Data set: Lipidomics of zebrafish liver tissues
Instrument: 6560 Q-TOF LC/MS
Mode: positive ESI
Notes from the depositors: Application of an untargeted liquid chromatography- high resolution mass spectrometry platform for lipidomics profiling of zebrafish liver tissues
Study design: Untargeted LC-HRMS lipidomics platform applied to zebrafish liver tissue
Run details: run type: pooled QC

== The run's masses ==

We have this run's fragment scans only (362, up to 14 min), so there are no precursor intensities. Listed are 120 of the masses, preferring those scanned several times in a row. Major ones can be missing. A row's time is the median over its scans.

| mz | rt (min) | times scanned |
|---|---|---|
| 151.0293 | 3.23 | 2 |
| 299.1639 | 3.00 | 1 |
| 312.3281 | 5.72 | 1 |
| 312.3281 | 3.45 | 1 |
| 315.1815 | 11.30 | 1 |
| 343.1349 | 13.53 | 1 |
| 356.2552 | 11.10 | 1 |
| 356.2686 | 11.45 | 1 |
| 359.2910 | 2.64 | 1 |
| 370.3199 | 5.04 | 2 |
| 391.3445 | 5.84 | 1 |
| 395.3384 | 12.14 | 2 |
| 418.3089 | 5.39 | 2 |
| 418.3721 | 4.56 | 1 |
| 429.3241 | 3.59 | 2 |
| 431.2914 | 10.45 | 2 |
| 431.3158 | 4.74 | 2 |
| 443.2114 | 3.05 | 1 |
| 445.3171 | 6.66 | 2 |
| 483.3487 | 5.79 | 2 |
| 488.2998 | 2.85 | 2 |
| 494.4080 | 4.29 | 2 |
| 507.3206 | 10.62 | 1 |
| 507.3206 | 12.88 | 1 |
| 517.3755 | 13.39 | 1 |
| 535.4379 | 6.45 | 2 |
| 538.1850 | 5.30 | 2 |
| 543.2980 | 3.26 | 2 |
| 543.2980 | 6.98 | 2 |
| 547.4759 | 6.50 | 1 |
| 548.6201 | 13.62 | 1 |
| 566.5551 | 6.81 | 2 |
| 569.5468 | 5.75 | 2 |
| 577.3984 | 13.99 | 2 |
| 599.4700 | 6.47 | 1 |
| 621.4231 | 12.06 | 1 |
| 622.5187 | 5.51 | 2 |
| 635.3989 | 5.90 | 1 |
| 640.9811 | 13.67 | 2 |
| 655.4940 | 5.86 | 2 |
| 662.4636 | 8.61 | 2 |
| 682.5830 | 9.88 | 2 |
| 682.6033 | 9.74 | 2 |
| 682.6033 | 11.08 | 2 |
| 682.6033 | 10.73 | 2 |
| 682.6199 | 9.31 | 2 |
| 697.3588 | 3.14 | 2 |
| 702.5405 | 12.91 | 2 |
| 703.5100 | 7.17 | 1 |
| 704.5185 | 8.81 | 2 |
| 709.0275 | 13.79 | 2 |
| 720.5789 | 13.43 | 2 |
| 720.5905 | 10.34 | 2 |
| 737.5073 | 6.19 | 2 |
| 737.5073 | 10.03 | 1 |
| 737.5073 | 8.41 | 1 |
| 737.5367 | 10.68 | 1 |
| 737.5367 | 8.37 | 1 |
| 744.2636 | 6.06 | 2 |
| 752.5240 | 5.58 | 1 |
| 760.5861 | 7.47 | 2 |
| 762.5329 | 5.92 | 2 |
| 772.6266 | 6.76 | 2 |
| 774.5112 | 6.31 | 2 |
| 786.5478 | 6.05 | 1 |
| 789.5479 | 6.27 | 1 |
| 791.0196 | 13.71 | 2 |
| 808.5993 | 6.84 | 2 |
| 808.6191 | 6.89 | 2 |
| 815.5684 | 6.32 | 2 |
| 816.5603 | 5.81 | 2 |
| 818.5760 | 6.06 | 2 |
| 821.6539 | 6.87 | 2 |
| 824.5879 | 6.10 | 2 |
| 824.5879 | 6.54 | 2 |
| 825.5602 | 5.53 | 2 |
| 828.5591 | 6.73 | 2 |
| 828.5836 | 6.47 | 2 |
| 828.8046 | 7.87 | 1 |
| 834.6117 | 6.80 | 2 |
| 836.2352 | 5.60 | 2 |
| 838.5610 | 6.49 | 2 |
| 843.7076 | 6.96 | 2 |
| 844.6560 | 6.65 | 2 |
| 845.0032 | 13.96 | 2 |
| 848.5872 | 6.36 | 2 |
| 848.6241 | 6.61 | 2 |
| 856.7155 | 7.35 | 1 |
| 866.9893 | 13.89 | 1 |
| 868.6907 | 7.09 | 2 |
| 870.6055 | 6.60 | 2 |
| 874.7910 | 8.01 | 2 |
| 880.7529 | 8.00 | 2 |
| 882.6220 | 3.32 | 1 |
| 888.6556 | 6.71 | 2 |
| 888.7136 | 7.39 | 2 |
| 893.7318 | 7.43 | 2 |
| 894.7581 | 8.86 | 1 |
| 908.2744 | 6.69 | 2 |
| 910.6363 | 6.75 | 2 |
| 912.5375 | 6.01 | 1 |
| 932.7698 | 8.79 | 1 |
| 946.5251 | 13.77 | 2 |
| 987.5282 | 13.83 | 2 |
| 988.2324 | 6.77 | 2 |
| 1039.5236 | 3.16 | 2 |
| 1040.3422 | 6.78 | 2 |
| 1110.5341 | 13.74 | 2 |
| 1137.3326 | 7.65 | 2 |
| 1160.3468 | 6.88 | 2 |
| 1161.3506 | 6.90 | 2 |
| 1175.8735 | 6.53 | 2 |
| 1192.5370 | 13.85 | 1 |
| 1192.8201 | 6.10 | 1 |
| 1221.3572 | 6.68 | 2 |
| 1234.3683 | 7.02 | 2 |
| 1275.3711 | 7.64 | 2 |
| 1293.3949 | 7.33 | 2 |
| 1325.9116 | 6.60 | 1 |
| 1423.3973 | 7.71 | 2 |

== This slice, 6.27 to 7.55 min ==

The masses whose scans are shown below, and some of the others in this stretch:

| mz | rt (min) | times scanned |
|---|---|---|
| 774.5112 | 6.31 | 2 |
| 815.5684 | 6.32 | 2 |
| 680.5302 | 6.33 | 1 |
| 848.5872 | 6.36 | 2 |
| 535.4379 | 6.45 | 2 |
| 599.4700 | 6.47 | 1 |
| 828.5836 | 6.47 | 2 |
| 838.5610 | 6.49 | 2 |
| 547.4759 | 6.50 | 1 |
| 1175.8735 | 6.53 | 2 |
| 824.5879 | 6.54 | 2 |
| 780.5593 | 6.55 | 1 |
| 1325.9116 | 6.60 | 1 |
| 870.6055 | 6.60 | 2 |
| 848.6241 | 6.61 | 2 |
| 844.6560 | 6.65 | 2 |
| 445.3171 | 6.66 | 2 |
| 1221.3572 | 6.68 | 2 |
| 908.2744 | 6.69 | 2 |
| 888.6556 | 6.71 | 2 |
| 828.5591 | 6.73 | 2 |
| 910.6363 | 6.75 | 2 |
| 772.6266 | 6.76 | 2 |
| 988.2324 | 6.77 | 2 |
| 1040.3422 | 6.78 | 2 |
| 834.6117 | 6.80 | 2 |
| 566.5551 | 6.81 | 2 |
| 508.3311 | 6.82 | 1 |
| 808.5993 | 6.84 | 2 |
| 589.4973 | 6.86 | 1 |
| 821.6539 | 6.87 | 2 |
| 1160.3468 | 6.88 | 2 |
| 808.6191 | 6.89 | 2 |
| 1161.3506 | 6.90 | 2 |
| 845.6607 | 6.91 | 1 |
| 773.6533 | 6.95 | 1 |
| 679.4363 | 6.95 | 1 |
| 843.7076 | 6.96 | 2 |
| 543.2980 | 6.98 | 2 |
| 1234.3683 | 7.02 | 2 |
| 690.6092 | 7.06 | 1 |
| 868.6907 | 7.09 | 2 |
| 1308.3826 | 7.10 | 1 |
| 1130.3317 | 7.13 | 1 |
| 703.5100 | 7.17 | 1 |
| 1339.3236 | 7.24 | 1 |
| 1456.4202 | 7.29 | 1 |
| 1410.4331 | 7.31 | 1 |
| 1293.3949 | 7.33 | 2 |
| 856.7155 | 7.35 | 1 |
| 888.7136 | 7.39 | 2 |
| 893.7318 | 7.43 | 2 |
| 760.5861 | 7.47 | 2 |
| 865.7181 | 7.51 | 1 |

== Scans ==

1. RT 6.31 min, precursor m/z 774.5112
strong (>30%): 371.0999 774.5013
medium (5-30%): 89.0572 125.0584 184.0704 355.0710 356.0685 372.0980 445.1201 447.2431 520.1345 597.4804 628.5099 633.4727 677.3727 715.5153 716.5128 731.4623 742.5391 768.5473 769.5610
Best ion formula, uncertain: C44H73NO8P+. A better scan would help confirm this.

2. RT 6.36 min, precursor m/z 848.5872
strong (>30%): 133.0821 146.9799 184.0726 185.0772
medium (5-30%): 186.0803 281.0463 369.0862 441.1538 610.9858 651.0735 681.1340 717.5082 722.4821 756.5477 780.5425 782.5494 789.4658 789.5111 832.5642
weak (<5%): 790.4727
C48H83NO9P+; most likely C48H82NO9P as [M+H]+. No structure assigned.
Assigned peaks:
- 146.9799: C3HNO6+•
- 184.0726: C5H15NO4P+
- 369.0862: C20H18O5P+
- 782.5494: C47H77NO6P+
- 832.5642: C48H81O9P+•

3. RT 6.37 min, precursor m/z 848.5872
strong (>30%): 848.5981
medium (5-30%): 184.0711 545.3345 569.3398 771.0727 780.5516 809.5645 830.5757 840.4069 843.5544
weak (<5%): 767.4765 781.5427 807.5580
Best ion formula, uncertain: C48H83NO9P+. A better scan would help confirm this.

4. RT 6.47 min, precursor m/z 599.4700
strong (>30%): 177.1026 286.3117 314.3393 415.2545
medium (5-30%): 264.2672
The ion is C36H64NaO5+. This ion alone may not settle the call.

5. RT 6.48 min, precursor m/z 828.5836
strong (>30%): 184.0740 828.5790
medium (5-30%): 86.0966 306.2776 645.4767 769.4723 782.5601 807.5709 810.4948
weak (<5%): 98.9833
Best ion formula, uncertain: C45H83NO10P+.
Assigned peaks:
- 86.0966: C5H12N+
- 98.9833: H4O4P+
- 184.0740: C5H15NO4P+
- 306.2776: C20H36NO+
- 828.5790: C45H83NO10P+ precursor

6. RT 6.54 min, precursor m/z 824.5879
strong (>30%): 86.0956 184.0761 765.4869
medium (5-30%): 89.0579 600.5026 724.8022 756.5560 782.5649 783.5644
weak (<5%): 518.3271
Probably PC 38:5;O, C46H82NO9P, as [M+H]+.
Assigned peaks:
- 86.0956: C5H12N+
- 184.0761: C12H10NO+
- 756.5560: C42H79NO8P+ (C4H4O lost)
- 782.5649: C44H81NO8P+ (C2H2O lost)

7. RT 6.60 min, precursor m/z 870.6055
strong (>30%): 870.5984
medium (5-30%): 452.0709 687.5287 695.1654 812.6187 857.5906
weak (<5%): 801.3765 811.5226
Best ion formula, uncertain: C49H86NNaO8P+.

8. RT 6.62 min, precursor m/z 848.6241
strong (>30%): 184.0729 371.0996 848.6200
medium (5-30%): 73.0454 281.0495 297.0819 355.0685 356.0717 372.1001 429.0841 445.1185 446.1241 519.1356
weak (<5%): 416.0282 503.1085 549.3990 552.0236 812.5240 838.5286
The ion is C49H87NO8P+.

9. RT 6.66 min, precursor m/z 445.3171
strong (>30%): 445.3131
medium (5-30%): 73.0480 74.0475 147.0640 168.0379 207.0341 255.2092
The ion is C22H46NaO7+. This ion alone may not settle the call.

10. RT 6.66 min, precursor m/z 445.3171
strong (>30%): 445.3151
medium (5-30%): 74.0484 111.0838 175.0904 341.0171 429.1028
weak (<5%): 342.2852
Best ion formula, uncertain: C22H46NaO7+. This ion alone may not settle the call.

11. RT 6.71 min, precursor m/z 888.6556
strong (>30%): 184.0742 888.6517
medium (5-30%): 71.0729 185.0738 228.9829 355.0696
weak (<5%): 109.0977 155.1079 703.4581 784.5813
Level 3: PC 44:7 | C52H90NO8P | [M+H]+. Sum composition; the individual chains are not resolved.

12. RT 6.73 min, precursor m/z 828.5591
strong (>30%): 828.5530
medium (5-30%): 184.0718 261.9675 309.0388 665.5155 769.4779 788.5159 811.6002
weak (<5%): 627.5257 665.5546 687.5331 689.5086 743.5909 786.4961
Best ion formula, uncertain: C48H79NO8P+.
Assigned peaks:
- 665.5155: C43H69O5+ (C5H10NO3P lost)
- 687.5331: C46H71O4+ (C2H8NO4P lost)
- 769.4779: C45H70O8P+ (C3H9N lost)
- 828.5530: C48H79NO8P+ precursor

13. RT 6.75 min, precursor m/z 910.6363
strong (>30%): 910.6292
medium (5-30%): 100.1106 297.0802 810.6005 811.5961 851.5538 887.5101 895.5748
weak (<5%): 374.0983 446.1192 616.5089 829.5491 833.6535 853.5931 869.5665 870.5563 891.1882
Comes out with scan 11, and together they fit one molecule, C52H90NO8P, as [M+H]+ there and [M+Na]+ here. So this ion is probably C52H90NNaO8P+.

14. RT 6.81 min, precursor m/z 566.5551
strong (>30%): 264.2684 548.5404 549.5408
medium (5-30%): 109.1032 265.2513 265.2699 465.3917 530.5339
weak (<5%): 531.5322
A weak lead: Cer 36:1;O2, C36H71NO3, [M+H]+. A better scan would help confirm this.
Assigned peaks:
- 264.2684: C18H34N+
- 265.2513: C18H33O+
- 548.5404: C36H70NO2+ (H2O lost)

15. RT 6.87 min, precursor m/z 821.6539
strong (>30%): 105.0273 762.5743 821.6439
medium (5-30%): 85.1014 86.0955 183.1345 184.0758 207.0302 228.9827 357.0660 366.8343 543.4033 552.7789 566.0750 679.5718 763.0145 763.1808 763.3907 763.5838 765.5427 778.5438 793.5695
The ion is C46H91N2NaO6P+. A better scan would help confirm this.

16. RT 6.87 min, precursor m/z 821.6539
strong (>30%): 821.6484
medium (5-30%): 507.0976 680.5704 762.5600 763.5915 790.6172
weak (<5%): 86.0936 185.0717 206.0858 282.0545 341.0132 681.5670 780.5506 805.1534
The ion is C46H91N2NaO6P+. A better scan would help confirm this.

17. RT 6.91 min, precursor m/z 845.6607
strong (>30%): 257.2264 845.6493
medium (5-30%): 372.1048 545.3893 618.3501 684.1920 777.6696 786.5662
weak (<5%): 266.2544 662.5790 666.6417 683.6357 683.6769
Best ion formula, uncertain: C48H91N2NaO6P+. This ion alone may not settle the call.

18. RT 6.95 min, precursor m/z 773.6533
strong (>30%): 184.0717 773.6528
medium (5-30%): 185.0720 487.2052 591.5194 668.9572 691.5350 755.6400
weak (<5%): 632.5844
The ion is C44H90N2O6P+.

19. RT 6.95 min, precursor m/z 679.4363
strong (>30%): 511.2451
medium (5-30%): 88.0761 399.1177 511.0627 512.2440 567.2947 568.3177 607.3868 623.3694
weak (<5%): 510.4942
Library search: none. Formula: undetermined. Precursor loses C4H8 to 623.3694. Low-mass fragments fit 88.0761 C4H10NO+.

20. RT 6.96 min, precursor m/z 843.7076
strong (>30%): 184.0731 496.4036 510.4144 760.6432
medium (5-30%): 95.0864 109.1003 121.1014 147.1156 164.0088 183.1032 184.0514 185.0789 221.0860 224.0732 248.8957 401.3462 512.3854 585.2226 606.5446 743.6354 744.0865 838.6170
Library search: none. Formula: undetermined. Low-mass fragments fit 121.1014 C9H13+, 109.1003 C8H13+, 95.0864 C7H11+.

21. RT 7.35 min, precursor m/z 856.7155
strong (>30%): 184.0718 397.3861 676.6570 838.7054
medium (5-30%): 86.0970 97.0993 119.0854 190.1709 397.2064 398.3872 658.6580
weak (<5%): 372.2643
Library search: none. Formula: undetermined. Low-mass fragments fit 119.0854 C9H11+, 86.0970 C5H12N+.

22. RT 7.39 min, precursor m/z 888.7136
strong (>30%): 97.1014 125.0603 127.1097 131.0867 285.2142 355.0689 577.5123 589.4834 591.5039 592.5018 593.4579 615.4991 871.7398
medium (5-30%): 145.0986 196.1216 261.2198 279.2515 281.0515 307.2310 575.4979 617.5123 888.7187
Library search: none. Formula: undetermined. Low-mass fragments fit 125.0603 C7H9O2+, 97.1014 C7H13+.

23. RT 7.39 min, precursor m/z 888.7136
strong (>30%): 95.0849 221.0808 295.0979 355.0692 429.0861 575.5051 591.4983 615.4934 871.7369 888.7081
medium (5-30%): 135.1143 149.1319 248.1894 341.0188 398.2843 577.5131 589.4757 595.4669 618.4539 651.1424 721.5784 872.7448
Best ion formula, uncertain: C57H94NO6+. A better scan would help confirm this.
Assigned peaks:
- 95.0849: C7H11+
- 149.1319: C11H17+
- 221.0808: C12H13O4+
- 295.0979: C18H15O4+
- 398.2843: C29H36N+
- 591.4983: C37H67O5+
- 615.4934: C39H67O5+
- 618.4539: C40H60NO4+
- 721.5784: C47H77O5+ (C10H17NO lost)
- 888.7081: C57H94NO6+ precursor

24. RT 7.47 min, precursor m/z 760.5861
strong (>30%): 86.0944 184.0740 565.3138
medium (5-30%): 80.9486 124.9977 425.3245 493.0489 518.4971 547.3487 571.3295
C42H83NO8P+; most likely C42H82NO8P as [M+H]+. No structure assigned.

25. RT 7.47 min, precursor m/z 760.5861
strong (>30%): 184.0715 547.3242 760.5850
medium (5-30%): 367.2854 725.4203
Best ion formula, uncertain: C42H83NO8P+. A better scan would help confirm this.

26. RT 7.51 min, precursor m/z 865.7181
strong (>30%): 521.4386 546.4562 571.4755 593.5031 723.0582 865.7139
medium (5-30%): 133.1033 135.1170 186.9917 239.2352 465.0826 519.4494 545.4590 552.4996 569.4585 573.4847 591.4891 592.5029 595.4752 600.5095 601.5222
Best ion formula, uncertain: C55H94NO6+. The selected precursor is its M+1 isotope peak.

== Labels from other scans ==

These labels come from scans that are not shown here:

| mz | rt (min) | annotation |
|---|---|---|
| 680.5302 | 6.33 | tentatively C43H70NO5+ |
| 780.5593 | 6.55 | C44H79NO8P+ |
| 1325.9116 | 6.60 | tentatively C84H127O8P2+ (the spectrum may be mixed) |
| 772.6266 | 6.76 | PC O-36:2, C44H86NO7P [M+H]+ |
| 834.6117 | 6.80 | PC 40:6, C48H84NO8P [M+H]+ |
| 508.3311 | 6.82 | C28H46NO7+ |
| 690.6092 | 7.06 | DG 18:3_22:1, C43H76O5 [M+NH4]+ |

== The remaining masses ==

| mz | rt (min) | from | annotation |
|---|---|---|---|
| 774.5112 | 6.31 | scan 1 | tentatively C44H73NO8P+ |
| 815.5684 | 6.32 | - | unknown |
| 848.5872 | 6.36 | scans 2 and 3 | probably C48H82NO9P [M+H]+ |
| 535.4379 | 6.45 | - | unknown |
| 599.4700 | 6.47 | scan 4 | probably C36H64NaO5+ |
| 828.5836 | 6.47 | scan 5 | tentatively C45H83NO10P+ |
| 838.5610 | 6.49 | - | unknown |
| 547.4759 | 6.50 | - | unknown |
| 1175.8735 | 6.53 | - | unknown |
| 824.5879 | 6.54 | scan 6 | likely PC 38:5;O, C46H82NO9P [M+H]+ |
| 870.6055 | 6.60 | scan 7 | tentatively C49H86NNaO8P+ |
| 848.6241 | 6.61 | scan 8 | probably C49H87NO8P+ |
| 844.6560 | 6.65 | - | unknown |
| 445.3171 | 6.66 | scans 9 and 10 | probably C22H46NaO7+ |
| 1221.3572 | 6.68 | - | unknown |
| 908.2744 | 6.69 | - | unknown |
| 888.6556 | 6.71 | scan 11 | PC 44:7, C52H90NO8P [M+H]+ |
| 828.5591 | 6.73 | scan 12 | tentatively C48H79NO8P+ |
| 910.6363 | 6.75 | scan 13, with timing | probably [M+Na]+ of the molecule that gives 888.6556 (PC 44:7) |
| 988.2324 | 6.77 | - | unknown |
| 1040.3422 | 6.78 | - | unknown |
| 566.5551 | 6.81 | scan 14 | tentatively Cer 36:1;O2, C36H71NO3 [M+H]+ |
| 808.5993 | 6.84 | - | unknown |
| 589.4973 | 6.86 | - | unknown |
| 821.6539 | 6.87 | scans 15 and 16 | probably C46H91N2NaO6P+ |
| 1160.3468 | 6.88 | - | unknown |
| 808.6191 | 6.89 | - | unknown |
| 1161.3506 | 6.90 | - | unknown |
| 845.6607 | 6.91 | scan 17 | tentatively C48H91N2NaO6P+ |
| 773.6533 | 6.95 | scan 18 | probably C44H90N2O6P+ |
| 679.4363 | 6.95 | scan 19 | unknown |
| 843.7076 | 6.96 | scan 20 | unknown |
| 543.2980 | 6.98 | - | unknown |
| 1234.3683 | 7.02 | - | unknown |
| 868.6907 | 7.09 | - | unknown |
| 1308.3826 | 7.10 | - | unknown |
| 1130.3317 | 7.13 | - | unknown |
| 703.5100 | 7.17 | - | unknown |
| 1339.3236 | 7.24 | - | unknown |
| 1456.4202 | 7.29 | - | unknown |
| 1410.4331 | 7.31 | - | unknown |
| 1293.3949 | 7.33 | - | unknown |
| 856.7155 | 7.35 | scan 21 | unknown |
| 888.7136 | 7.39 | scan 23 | tentatively C57H94NO6+ |
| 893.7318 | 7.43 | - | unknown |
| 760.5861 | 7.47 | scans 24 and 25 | probably C42H82NO8P [M+H]+ |
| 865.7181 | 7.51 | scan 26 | perhaps an isotope peak of C55H94NO6+ |

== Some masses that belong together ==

- At 6.71 min, 2 masses probably come from one molecule, PC 44:7 (C52H90NO8P): 888.6556 [M+H]+ and 910.6363 [M+Na]+.